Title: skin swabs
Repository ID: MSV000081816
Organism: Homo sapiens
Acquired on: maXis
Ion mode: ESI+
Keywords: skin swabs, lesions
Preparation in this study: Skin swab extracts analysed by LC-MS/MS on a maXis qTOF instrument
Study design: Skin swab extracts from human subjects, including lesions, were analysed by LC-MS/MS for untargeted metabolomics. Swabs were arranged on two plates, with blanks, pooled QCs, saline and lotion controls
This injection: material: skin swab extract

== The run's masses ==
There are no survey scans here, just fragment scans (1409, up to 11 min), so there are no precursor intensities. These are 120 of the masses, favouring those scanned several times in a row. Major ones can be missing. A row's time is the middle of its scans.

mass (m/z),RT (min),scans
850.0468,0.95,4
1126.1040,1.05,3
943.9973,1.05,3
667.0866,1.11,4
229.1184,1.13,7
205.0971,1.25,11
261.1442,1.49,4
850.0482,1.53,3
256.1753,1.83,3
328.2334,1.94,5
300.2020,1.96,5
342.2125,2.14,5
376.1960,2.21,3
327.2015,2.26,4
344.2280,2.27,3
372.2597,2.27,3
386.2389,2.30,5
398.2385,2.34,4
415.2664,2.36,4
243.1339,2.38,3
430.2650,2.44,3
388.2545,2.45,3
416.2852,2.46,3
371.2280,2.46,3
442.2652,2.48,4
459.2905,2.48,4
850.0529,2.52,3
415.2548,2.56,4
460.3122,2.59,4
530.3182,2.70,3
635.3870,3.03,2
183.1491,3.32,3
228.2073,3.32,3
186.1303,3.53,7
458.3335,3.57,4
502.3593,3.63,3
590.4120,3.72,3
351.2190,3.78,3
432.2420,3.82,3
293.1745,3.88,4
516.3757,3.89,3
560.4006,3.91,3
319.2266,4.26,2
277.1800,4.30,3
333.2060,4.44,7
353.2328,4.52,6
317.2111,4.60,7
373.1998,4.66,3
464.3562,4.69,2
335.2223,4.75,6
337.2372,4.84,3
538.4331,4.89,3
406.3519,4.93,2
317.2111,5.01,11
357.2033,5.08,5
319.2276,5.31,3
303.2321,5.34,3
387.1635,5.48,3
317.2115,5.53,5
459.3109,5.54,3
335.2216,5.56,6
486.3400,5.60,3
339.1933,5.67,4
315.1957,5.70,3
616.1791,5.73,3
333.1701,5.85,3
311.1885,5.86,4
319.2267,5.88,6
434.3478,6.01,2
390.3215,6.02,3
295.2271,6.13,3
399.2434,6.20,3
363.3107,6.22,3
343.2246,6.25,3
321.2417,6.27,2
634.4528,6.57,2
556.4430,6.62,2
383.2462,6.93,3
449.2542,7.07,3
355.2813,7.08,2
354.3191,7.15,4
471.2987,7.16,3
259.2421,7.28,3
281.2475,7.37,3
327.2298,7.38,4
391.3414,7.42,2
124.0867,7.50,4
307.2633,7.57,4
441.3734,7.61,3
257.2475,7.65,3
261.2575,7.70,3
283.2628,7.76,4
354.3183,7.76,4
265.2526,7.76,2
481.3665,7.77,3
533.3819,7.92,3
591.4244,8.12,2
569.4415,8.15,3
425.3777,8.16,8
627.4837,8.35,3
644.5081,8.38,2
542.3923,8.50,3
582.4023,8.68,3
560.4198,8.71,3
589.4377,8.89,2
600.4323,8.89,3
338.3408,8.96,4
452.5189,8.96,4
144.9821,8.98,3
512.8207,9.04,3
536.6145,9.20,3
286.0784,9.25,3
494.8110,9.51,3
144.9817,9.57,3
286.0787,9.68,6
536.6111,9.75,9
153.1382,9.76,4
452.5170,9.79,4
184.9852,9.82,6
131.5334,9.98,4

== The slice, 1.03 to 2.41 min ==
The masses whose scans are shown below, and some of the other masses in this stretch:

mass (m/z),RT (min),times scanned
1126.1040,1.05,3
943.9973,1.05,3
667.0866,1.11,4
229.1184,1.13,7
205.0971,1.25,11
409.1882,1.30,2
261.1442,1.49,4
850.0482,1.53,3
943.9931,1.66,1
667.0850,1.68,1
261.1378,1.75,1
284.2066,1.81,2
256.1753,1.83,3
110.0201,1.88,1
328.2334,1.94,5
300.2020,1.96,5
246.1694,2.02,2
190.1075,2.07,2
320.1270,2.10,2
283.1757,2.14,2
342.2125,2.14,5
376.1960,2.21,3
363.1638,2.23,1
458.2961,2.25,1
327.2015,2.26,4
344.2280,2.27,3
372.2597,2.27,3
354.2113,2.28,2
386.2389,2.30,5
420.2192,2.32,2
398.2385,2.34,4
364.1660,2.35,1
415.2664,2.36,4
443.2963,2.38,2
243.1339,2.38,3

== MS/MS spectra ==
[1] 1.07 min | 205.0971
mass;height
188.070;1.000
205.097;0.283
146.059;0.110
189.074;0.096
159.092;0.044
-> Neutral formula C11H12N2O2 ([M+H]+); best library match Tryptophan, SMILES NC(Cc1c[nH]c2ccccc12)C(=O)O. Could also be O=C(O)CNCc1c[nH]c2ccccc12.
Peak formulas, by exact mass:
146.059 C9H8NO+ (loss of C2H5NO)
159.092 C10H11N2+ (loss of CH2O2)
188.070 C11H10NO2+ (loss of NH3)
205.097 C11H13N2O2+ precursor

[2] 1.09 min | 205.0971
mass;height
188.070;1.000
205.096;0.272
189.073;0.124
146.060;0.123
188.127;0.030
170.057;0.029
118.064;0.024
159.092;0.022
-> The ion is C11H13N2O2+.
Peak formulas, by exact mass:
146.060 C9H8NO+ (loss of C2H5NO)
188.070 C11H10NO2+ (loss of NH3)
205.096 C11H13N2O2+ precursor

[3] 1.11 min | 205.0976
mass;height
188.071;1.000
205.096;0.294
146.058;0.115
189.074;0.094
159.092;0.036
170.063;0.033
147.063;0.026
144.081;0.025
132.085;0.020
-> [M+H]+, C11H12N2O2, NC(Cc1c[nH]c2ccccc12)C(=O)O, Tryptophan [level 2] The isomer O=C(O)CNCc1c[nH]c2ccccc12 fits about as well.
Peak formulas, by exact mass:
144.081 C10H10N+ (loss of CH3NO2)
146.058 C9H8NO+ (loss of C2H5NO)
159.092 C10H11N2+ (loss of CH2O2)
188.071 C11H10NO2+ (loss of NH3)
205.096 C11H13N2O2+ precursor

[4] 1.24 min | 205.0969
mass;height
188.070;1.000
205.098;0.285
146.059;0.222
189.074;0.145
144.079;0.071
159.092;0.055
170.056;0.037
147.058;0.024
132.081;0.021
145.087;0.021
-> The ion is C11H13N2O2+.
Peak formulas, by exact mass:
144.079 C10H10N+ (loss of CH3NO2)
146.059 C9H8NO+ (loss of C2H5NO)
159.092 C10H11N2+ (loss of CH2O2)
188.070 C11H10NO2+ (loss of NH3)
205.098 C11H13N2O2+ precursor

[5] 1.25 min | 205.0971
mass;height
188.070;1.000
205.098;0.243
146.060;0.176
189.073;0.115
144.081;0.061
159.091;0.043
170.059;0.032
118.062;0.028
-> [M+H]+, C11H12N2O2, NC(Cc1c[nH]c2ccccc12)C(=O)O, Tryptophan [level 2] Alternative with the same formula: O=C(O)CNCc1c[nH]c2ccccc12.
Peak formulas, by exact mass:
144.081 C10H10N+ (loss of CH3NO2)
146.060 C9H8NO+ (loss of C2H5NO)
159.091 C10H11N2+ (loss of CH2O2)
170.059 C11H8NO+ (loss of H2O + NH3)
188.070 C11H10NO2+ (loss of NH3)
205.098 C11H13N2O2+ precursor

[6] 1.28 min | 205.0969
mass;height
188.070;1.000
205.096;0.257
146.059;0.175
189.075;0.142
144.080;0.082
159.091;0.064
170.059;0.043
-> The ion is C11H13N2O2+. Likely class: Indoles and derivatives.
Peak formulas, by exact mass:
144.080 C10H10N+ (loss of CH3NO2)
146.059 C9H8NO+ (loss of C2H5NO)
159.091 C10H11N2+ (loss of CH2O2)
170.059 C11H8NO+ (loss of H2O + NH3)
188.070 C11H10NO2+ (loss of NH3)
205.096 C11H13N2O2+ precursor

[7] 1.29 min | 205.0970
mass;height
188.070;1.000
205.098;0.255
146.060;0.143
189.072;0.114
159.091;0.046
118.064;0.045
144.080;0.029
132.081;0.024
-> Level 2: Tryptophan | C11H12N2O2 | [M+H]+ | NC(Cc1c[nH]c2ccccc12)C(=O)O The spectrum does not separate it from O=C(O)CNCc1c[nH]c2ccccc12. Belongs to Indoles and derivatives.
Peak formulas, by exact mass:
118.064 C8H8N+ (loss of C3H5NO2)
132.081 C9H10N+ (loss of C2H3NO2)
144.080 C10H10N+ (loss of CH3NO2)
146.060 C9H8NO+ (loss of C2H5NO)
159.091 C10H11N2+ (loss of CH2O2)
188.070 C11H10NO2+ (loss of NH3)
205.098 C11H13N2O2+ precursor

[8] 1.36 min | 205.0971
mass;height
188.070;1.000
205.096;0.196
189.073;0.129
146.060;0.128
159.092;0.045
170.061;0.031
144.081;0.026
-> The ion is C11H13N2O2+. Likely class: Indoles and derivatives.
Peak formulas, by exact mass:
146.060 C9H8NO+ (loss of C2H5NO)
159.092 C10H11N2+ (loss of CH2O2)
188.070 C11H10NO2+ (loss of NH3)
205.096 C11H13N2O2+ precursor

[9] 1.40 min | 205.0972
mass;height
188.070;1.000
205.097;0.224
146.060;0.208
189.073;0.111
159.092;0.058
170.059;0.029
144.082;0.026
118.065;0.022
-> Level 2: Tryptophan | C11H12N2O2 | [M+H]+ | NC(Cc1c[nH]c2ccccc12)C(=O)O Ambiguous: O=C(O)CNCc1c[nH]c2ccccc12 fits too. Class: Organoheterocyclic compounds / Indoles and derivatives.
Peak formulas, by exact mass:
118.065 C8H8N+ (loss of C3H5NO2)
144.082 C10H10N+ (loss of CH3NO2)
146.060 C9H8NO+ (loss of C2H5NO)
159.092 C10H11N2+ (loss of CH2O2)
170.059 C11H8NO+ (loss of H2O + NH3)
188.070 C11H10NO2+ (loss of NH3)
205.097 C11H13N2O2+ precursor

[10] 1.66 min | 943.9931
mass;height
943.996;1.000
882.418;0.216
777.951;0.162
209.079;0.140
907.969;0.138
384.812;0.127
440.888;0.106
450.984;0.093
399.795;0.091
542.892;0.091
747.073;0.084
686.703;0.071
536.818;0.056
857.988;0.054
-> Losses from the precursor: 2 H2O to 907.969, C3H2O3 to 857.988. No confident formula. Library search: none.

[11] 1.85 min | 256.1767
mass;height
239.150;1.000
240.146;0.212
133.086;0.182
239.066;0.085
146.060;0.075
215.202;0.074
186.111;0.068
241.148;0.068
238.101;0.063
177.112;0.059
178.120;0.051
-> The ion is C10H26NO6+.
Peak formulas, by exact mass:
133.086 C6H13O3+
177.112 C8H17O4+
186.111 C9H16NO3+
239.150 C10H23O6+ (loss of NH3)
240.146 C9H22NO6+ (loss of CH4)

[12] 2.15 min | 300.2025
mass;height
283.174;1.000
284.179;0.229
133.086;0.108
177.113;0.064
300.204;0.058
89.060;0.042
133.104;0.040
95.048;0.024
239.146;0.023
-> [M+NH4]+ of C12H26O7: Hexaethylene glycol, OCCOCCOCCOCCOCCOCCO. Likely class: Organooxygen compounds.
Peak formulas, by exact mass:
89.060 C4H9O2+ (piece *CCOCCO)
133.086 C6H13O3+ (piece *CCOCCOCCO)
283.174 C12H27O7+ (loss of NH3)
300.204 C12H30NO7+ precursor
Chance of each structure for C12H26O7 [M+NH4]+:
Hexaethylene glycol, OCCOCCOCCOCCOCCOCCO (94%)
other (6%)

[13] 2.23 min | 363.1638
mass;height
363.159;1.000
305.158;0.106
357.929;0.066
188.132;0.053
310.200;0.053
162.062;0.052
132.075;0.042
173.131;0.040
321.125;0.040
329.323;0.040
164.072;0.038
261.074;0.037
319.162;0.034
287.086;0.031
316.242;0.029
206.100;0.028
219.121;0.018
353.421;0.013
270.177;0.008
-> Tentative composition C15H24N4NaO5+. This ion alone may not settle the call.
Peak formulas, by exact mass:
132.075 C4H10N3O2+
162.062 C6H9N3NaO+
164.072 C9H10NO2+
363.159 C15H24N4NaO5+ precursor

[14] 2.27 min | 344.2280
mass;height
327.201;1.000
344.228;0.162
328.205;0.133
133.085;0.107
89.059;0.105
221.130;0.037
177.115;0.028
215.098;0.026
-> [M+NH4]+ of C14H30O8: heptaethylene glycol, OCCOCCOCCOCCOCCOCCOCCO. Likely class: Organooxygen compounds.
Peak formulas, by exact mass:
89.059 C4H9O2+ (piece *CCOCCO)
133.085 C6H13O3+ (piece *CCOCCOCCO)
327.201 C14H31O8+ (loss of NH3)
344.228 C14H34NO8+ precursor
Chance of each structure for C14H30O8 [M+NH4]+:
heptaethylene glycol, OCCOCCOCCOCCOCCOCCOCCO (96%)
other (4%)

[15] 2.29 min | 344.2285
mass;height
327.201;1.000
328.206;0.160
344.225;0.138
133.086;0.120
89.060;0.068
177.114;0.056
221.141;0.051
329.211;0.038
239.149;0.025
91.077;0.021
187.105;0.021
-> [M+NH4]+ of C14H30O8: heptaethylene glycol, OCCOCCOCCOCCOCCOCCOCCO. Likely class: Organooxygen compounds.
Peak formulas, by exact mass:
89.060 C4H9O2+ (piece *CCOCCO)
133.086 C6H13O3+ (piece *CCOCCOCCO)
327.201 C14H31O8+ (loss of NH3)
344.225 C14H34NO8+ precursor
Chance of each structure for C14H30O8 [M+NH4]+:
heptaethylene glycol, OCCOCCOCCOCCOCCOCCOCCO (96%)
other (4%)

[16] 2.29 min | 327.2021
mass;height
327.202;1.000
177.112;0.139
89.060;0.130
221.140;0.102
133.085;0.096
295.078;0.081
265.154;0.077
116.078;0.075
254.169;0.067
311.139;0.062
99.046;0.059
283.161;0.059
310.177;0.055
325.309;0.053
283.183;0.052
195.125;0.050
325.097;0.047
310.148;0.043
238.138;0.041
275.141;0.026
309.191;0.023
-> Appears at about the same time as scan 14, and together they fit one molecule, C14H30O8, as [M+NH4]+ there and [M+H]+ here. heptaethylene glycol, OCCOCCOCCOCCOCCOCCOCCO or a close isomer (C14H30O8, [M+H]+).

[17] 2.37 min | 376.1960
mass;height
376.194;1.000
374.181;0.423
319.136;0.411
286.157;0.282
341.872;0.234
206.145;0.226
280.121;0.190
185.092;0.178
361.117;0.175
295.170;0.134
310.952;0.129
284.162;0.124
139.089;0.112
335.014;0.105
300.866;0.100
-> Tentative composition C15H31NNaO8+. This ion alone may not settle the call.

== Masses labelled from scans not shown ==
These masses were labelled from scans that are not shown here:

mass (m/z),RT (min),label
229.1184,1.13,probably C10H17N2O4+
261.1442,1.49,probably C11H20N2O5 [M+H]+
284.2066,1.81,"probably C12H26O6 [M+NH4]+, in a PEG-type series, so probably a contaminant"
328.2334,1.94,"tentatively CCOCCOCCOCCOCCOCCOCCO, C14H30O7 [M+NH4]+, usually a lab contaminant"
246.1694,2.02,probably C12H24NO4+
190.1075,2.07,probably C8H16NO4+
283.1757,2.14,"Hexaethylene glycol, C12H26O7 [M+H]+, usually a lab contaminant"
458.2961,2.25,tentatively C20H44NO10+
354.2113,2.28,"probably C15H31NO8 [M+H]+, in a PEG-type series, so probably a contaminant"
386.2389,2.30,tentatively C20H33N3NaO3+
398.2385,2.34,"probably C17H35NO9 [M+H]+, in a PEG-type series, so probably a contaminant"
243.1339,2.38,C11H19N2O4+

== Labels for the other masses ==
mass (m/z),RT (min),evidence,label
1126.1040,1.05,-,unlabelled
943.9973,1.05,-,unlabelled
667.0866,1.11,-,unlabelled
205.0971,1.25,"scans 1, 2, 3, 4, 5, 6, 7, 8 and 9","putatively Tryptophan or an isomer, C11H12N2O2 [M+H]+"
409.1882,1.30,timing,probably [2M+H]+ of the molecule that gives 205.0971 (putatively Tryptophan or an isomer)
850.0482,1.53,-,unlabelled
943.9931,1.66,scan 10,unlabelled
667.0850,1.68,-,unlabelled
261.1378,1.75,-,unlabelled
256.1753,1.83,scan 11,"C10H26NO6+, in a PEG-type series, so probably a contaminant"
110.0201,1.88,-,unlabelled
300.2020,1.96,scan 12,"Hexaethylene glycol, C12H26O7 [M+NH4]+, usually a lab contaminant"
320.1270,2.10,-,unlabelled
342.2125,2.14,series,"likely an ethoxylated polymer, in a series with steps of C2H4O"
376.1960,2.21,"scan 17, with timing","probably [M+Na]+ of the molecule that gives 354.2113 (C15H31NO8), in a PEG-type series, so probably a contaminant"
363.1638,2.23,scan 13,tentatively C15H24N4NaO5+
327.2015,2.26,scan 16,"likely heptaethylene glycol or an isomer, C14H30O8 [M+H]+, usually a lab contaminant"
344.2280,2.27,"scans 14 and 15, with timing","probably [M+NH4]+ of the molecule that gives 327.2015 (likely heptaethylene glycol or an isomer), usually a lab contaminant"
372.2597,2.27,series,"likely an ethoxylated polymer, in a series with steps of C2H4O"
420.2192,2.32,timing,"probably [M+Na]+ of the molecule that gives 398.2385 (C17H35NO9), in a PEG-type series, so probably a contaminant"
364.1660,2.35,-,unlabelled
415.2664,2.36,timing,"probably [M+NH4]+ of the molecule that gives 398.2385 (C17H35NO9), in a PEG-type series, so probably a contaminant"
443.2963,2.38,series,"likely an ethoxylated polymer, in a series with steps of C2H4O"

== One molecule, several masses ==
- At 1.25 min, 2 masses probably come from one molecule, putatively Tryptophan or an isomer (C11H12N2O2): 205.0971 [M+H]+ and 409.1882 [2M+H]+.
- At 2.26 min, 2 masses probably come from one molecule, likely heptaethylene glycol or an isomer (C14H30O8), usually a lab contaminant: 327.2015 [M+H]+ and 344.2280 [M+NH4]+.
- At 2.28 min, 2 masses probably come from one molecule, C15H31NO8, in a PEG-type series, so probably a contaminant: 354.2113 [M+H]+ and 376.1960 [M+Na]+.
- At 2.34 min, 3 masses probably come from one molecule, C17H35NO9, in a PEG-type series, so probably a contaminant: 398.2385 [M+H]+, 420.2192 [M+Na]+ and 415.2664 [M+NH4]+.